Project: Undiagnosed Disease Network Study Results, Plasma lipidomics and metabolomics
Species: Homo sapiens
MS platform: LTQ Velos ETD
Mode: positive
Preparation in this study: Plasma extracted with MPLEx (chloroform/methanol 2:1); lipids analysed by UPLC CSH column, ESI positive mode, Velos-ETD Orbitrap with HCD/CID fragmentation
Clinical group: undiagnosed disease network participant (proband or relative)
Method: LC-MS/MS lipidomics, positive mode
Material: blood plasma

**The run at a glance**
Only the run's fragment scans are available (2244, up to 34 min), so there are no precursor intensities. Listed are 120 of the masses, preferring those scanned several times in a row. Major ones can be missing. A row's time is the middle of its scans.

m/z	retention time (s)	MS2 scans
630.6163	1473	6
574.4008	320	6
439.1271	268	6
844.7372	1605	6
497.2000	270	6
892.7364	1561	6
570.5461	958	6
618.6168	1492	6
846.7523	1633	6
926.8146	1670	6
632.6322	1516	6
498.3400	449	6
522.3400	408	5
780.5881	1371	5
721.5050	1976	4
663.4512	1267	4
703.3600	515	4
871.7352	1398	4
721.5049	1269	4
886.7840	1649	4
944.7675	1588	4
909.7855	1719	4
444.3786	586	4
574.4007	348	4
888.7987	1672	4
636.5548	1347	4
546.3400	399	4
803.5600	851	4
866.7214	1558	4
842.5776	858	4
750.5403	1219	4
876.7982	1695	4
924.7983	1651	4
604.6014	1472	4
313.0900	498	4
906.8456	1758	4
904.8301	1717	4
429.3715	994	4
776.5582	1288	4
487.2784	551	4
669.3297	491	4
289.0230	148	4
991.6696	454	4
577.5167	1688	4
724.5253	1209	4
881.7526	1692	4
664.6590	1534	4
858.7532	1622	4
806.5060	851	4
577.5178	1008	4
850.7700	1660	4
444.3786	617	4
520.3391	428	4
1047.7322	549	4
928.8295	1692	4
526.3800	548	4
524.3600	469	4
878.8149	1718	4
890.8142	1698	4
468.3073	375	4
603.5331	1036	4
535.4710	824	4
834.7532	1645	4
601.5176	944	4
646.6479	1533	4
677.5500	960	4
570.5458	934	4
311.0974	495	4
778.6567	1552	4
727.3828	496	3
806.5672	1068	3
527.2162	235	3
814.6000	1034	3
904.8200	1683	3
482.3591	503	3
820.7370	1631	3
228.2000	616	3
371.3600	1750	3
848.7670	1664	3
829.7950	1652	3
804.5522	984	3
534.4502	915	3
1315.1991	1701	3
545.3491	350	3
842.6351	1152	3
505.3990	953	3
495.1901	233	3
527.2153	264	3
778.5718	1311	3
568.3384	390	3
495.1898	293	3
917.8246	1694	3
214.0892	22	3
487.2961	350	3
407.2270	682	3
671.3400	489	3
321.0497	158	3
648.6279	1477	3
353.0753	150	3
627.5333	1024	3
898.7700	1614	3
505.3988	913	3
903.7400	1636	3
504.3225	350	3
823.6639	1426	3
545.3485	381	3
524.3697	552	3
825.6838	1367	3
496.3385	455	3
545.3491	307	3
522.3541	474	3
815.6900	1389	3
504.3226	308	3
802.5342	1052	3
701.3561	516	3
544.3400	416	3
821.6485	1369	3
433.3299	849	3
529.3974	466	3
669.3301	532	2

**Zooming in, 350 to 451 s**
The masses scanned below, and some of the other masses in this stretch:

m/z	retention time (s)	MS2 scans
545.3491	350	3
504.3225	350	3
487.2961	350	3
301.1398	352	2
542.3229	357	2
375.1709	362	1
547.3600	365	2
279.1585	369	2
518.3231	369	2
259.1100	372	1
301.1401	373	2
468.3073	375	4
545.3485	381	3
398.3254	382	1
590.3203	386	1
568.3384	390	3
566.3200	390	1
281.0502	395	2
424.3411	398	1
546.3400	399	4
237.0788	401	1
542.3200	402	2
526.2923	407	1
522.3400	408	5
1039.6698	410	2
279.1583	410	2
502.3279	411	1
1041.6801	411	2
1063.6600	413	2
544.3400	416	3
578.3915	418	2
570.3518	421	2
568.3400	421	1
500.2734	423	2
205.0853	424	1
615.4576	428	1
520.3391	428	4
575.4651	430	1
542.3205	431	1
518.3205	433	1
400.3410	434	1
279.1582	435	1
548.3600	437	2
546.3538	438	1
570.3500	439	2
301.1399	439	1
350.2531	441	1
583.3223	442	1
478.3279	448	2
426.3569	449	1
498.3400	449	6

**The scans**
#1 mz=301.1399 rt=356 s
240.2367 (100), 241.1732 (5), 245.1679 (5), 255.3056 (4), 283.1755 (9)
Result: Composition C16H22NaO4+; not identified further. Another ion of the same compound would help confirm this.

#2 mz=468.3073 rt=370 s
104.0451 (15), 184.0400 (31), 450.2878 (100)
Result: Composition C22H47NO7P+; not identified further. A better scan would help confirm this. Some main peaks are unassigned, so the spectrum may be mixed.

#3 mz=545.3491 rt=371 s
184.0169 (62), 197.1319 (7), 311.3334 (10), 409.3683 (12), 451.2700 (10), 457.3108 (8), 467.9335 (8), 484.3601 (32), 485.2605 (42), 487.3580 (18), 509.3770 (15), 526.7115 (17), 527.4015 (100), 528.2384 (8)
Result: Best ion formula, uncertain: C31H50N2O4P+. Another ion of the same compound would help confirm this.

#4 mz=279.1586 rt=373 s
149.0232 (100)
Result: Tentatively Dibutyl phthalate, CCCCOC(=O)c1ccccc1C(=O)OCCCC or a related isomer (C16H22O4, [M+H]+). Class: Benzene and substituted derivatives.
Fragment ions:
- m/z 149.0232 C8H5O3+

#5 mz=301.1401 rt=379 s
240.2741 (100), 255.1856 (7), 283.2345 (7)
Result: Composition C16H22NaO4+; not identified further. Another ion of the same compound would help confirm this.

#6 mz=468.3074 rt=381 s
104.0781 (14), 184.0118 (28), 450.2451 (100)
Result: Best ion formula, uncertain: C22H47NO7P+. A better scan would help confirm this. Some main peaks are unassigned, so the spectrum may be mixed.

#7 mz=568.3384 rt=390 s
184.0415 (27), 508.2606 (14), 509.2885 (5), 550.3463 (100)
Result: Composition C30H51NO7P+; not identified further. A better scan would help confirm this. Some main peaks are unassigned, so the spectrum may be mixed.

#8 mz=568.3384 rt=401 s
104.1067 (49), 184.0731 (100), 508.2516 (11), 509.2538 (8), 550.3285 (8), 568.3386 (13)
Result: A weak lead: LPC 22:6, C30H50NO7P, [M+H]+.
Fragment ions:
- m/z 104.1067 C5H14NO+
- m/z 184.0731 C5H15NO4P+
- m/z 550.3285 C30H49NO6P+ (H2O lost)
- m/z 568.3386 C30H51NO7P+ precursor

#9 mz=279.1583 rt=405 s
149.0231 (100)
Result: Ion C16H23O4+, likely [M+H]+ of C16H22O4; structure open. Class: Benzene and substituted derivatives.
Fragment ions:
- m/z 149.0231 C8H5O3+

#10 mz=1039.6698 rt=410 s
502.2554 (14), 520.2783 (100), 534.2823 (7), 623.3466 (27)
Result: Best ion formula, uncertain: C52H101N2O14P2+. A better scan would help confirm this. Some main peaks are unassigned, so the spectrum may be mixed.

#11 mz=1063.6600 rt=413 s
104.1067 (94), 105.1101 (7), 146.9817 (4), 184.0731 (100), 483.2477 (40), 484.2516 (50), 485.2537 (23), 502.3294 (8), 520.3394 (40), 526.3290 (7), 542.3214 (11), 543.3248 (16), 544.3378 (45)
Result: Best ion formula, uncertain: C52H100N2NaO14P2+. The selected precursor is its M+2 isotope peak.

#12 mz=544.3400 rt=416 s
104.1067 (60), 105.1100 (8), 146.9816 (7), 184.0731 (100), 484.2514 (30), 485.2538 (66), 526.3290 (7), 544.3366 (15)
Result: Probably LPC 20:4, C28H50NO7P, as [M+H]+.
Fragment ions:
- m/z 104.1067 C5H14NO+
- m/z 184.0731 C5H15NO4P+
- m/z 526.3290 C28H49NO6P+ (H2O lost)
- m/z 544.3366 C28H51NO7P+ precursor

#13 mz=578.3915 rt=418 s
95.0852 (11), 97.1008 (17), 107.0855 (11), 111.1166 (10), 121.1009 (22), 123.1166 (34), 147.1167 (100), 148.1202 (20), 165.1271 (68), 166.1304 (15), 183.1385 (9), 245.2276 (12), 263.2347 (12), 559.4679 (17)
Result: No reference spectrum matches. No formula scored well. Fragments with one fitting formula: 165.1271 C11H17O+, 147.1167 C11H15+, 123.1166 C9H15+, 121.1009 C9H13+, 111.1166 C8H15+, 107.0855 C8H11+, 97.1008 C7H13+, 95.0852 C7H11+.

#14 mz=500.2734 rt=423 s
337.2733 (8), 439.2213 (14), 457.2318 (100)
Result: A weak lead: LPE 18:2, C23H44NO7P, [M+Na]+.
Fragment ions:
- m/z 337.2733 C21H37O3+
- m/z 439.2213 C21H37NaO6P+ (C2H7NO lost)
- m/z 457.2318 C21H39NaO7P+ (C2H5N lost)

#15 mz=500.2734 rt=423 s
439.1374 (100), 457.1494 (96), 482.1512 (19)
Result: Composition C23H44NNaO7P+; not identified further. A better scan would help confirm this. Some main peaks are unassigned, so the spectrum may be mixed.

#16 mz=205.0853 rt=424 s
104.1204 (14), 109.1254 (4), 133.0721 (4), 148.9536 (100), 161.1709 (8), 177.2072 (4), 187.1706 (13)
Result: Best ion formula, uncertain: C12H13O3+. A better scan would help confirm this. Some main peaks are unassigned, so the spectrum may be mixed.

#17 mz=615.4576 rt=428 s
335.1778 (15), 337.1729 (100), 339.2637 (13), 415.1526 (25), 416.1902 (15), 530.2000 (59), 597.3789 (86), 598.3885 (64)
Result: Composition C36H64NaO6+; not identified further. Another ion of the same compound would help confirm this.

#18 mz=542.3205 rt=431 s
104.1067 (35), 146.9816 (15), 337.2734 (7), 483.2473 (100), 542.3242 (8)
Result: Ion C26H50NNaO7P+, likely [M+Na]+ of C26H50NO7P; structure open. Class: Glycerophospholipids.
Fragment ions:
- m/z 104.1067 C5H14NO+
- m/z 146.9816 C2H5NaO4P+
- m/z 337.2734 C21H37O3+
- m/z 483.2473 C23H41NaO7P+ (C3H9N lost)
- m/z 542.3242 C26H50NNaO7P+ precursor

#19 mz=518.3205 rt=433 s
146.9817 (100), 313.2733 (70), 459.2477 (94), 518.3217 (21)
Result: A weak lead: LPC 16:0, C24H50NO7P, [M+Na]+.
Fragment ions:
- m/z 146.9817 C2H5NaO4P+
- m/z 313.2733 C19H37O3+
- m/z 459.2477 C21H41NaO7P+ (C3H9N lost)
- m/z 518.3217 C24H50NNaO7P+ precursor

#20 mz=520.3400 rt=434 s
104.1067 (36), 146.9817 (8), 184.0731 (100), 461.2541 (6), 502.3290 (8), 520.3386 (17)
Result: Appears at about the same time as scan 18, and together they fit one molecule, C26H50NO7P, as [M+Na]+ there and [M+H]+ here. So this ion is probably C26H51NO7P+.
Fragment ions:
- m/z 104.1067 C5H14NO+
- m/z 184.0731 C5H15NO4P+
- m/z 502.3290 C26H49NO6P+ (H2O lost)
- m/z 520.3386 C26H51NO7P+ precursor

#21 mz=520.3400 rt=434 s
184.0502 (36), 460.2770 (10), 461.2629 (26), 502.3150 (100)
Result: Comes out with scan 18, and the two masses fit one molecule, C26H50NO7P, as [M+Na]+ there and [M+H]+ here. So this ion is probably C26H51NO7P+.

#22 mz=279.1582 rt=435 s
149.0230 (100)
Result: Tentatively Dibutyl phthalate, CCCCOC(=O)c1ccccc1C(=O)OCCCC or a related isomer (C16H22O4, [M+H]+). Class: Benzene and substituted derivatives.
Fragment ions:
- m/z 149.0230 C8H5O3+

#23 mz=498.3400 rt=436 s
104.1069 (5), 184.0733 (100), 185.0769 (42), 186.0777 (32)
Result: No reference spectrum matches. No formula scored well.

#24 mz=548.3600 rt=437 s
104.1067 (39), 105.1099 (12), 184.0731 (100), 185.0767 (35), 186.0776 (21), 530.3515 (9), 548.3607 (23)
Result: A weak lead: LPC 20:3, C28H52NO7P, [M+H]+. The selected precursor is its M+2 isotope peak.

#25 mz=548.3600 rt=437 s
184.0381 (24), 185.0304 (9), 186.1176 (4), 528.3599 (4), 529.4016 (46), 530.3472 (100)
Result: Best ion formula, uncertain: C28H53NO7P+. The selected precursor is its M+2 isotope peak.

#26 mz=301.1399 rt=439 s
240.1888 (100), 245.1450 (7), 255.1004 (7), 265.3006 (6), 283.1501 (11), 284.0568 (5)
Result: Composition C16H22NaO4+; not identified further. Another ion of the same compound would help confirm this.

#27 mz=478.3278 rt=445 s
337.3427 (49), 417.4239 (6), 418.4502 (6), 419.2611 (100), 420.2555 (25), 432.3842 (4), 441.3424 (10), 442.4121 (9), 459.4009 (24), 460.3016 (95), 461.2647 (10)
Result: Composition C24H49NO6P+; not identified further. A better scan would help confirm this. Some main peaks are unassigned, so the spectrum may be mixed.

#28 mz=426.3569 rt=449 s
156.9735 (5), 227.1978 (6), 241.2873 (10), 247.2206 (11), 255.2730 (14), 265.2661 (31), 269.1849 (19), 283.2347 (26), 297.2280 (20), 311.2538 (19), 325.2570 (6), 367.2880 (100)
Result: Best ion formula, uncertain: C25H48NO4+. Some main peaks are unassigned, so the spectrum may be mixed.

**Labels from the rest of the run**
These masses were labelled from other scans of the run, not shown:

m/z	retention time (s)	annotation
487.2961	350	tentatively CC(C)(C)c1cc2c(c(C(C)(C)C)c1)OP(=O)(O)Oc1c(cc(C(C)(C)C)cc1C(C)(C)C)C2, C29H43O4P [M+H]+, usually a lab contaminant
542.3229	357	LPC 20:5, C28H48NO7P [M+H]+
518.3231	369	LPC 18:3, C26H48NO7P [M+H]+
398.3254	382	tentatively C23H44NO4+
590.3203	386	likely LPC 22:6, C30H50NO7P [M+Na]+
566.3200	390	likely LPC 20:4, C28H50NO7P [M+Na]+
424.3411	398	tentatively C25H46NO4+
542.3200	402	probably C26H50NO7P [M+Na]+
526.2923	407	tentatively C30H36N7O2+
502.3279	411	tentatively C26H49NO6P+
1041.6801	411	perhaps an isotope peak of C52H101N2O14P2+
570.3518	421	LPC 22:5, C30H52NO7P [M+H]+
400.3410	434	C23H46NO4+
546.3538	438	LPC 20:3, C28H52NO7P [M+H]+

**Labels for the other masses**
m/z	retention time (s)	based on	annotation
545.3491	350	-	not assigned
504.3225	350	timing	probably [M+NH4]+ of the molecule that gives 487.2961 (C29H43O4P), usually a lab contaminant
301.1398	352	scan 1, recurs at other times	probably C16H22NaO4+ (perhaps background, or a peak's tail)
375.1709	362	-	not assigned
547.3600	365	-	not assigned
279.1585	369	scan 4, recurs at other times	tentatively Dibutyl phthalate or an isomer, C16H22O4 [M+H]+, usually a lab contaminant (perhaps background, or a peak's tail)
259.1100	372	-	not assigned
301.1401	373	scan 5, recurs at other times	probably C16H22NaO4+ (perhaps background, or a peak's tail)
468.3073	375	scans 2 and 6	probably C22H47NO7P+ (the spectrum may be mixed)
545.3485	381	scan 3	tentatively C31H50N2O4P+
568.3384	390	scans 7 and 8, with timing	probably [M+H]+ of the molecule that gives 590.3203 (likely LPC 22:6)
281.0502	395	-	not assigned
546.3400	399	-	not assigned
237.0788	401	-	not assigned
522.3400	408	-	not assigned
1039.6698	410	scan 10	tentatively C52H101N2O14P2+ (the spectrum may be mixed)
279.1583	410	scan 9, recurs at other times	probably C16H22O4 [M+H]+ (perhaps background, or a peak's tail)
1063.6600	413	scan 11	perhaps an isotope peak of C52H100N2NaO14P2+
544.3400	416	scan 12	likely LPC 20:4, C28H50NO7P [M+H]+
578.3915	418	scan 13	not assigned
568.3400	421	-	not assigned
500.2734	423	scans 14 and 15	tentatively LPE 18:2, C23H44NO7P [M+Na]+
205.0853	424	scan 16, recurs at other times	tentatively C12H13O3+ (the spectrum may be mixed) (perhaps background, or a peak's tail)
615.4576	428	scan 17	probably C36H64NaO6+
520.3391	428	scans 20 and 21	probably C26H50NO7P [M+H]+
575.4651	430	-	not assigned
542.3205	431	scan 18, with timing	probably [M+Na]+ of the molecule that gives 520.3391 (C26H50NO7P)
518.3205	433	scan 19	tentatively LPC 16:0, C24H50NO7P [M+Na]+
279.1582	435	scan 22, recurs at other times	tentatively Dibutyl phthalate or an isomer, C16H22O4 [M+H]+, usually a lab contaminant (perhaps background, or a peak's tail)
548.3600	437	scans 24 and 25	perhaps an isotope peak of C28H53NO7P+
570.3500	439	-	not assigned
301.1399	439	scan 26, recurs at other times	probably C16H22NaO4+ (perhaps background, or a peak's tail)
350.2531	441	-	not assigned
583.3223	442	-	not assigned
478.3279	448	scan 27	probably C24H49NO6P+ (the spectrum may be mixed)
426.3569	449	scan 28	tentatively C25H48NO4+ (the spectrum may be mixed)
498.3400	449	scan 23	not assigned

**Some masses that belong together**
- At 350 s, 2 masses probably come from one molecule, tentatively CC(C)(C)c1cc2c(c(C(C)(C)C)c1)OP(=O)(O)Oc1c(cc(C(C)(C)C)cc1C(C)(C)C)C2 (C29H43O4P), usually a lab contaminant: 487.2961 [M+H]+ and 504.3225 [M+NH4]+.
- At 386 s, 2 masses probably come from one molecule, likely LPC 22:6 (C30H50NO7P): 590.3203 [M+Na]+ and 568.3384 [M+H]+.
- At 428 s, 2 masses probably come from one molecule, C26H50NO7P: 520.3391 [M+H]+ and 542.3205 [M+Na]+.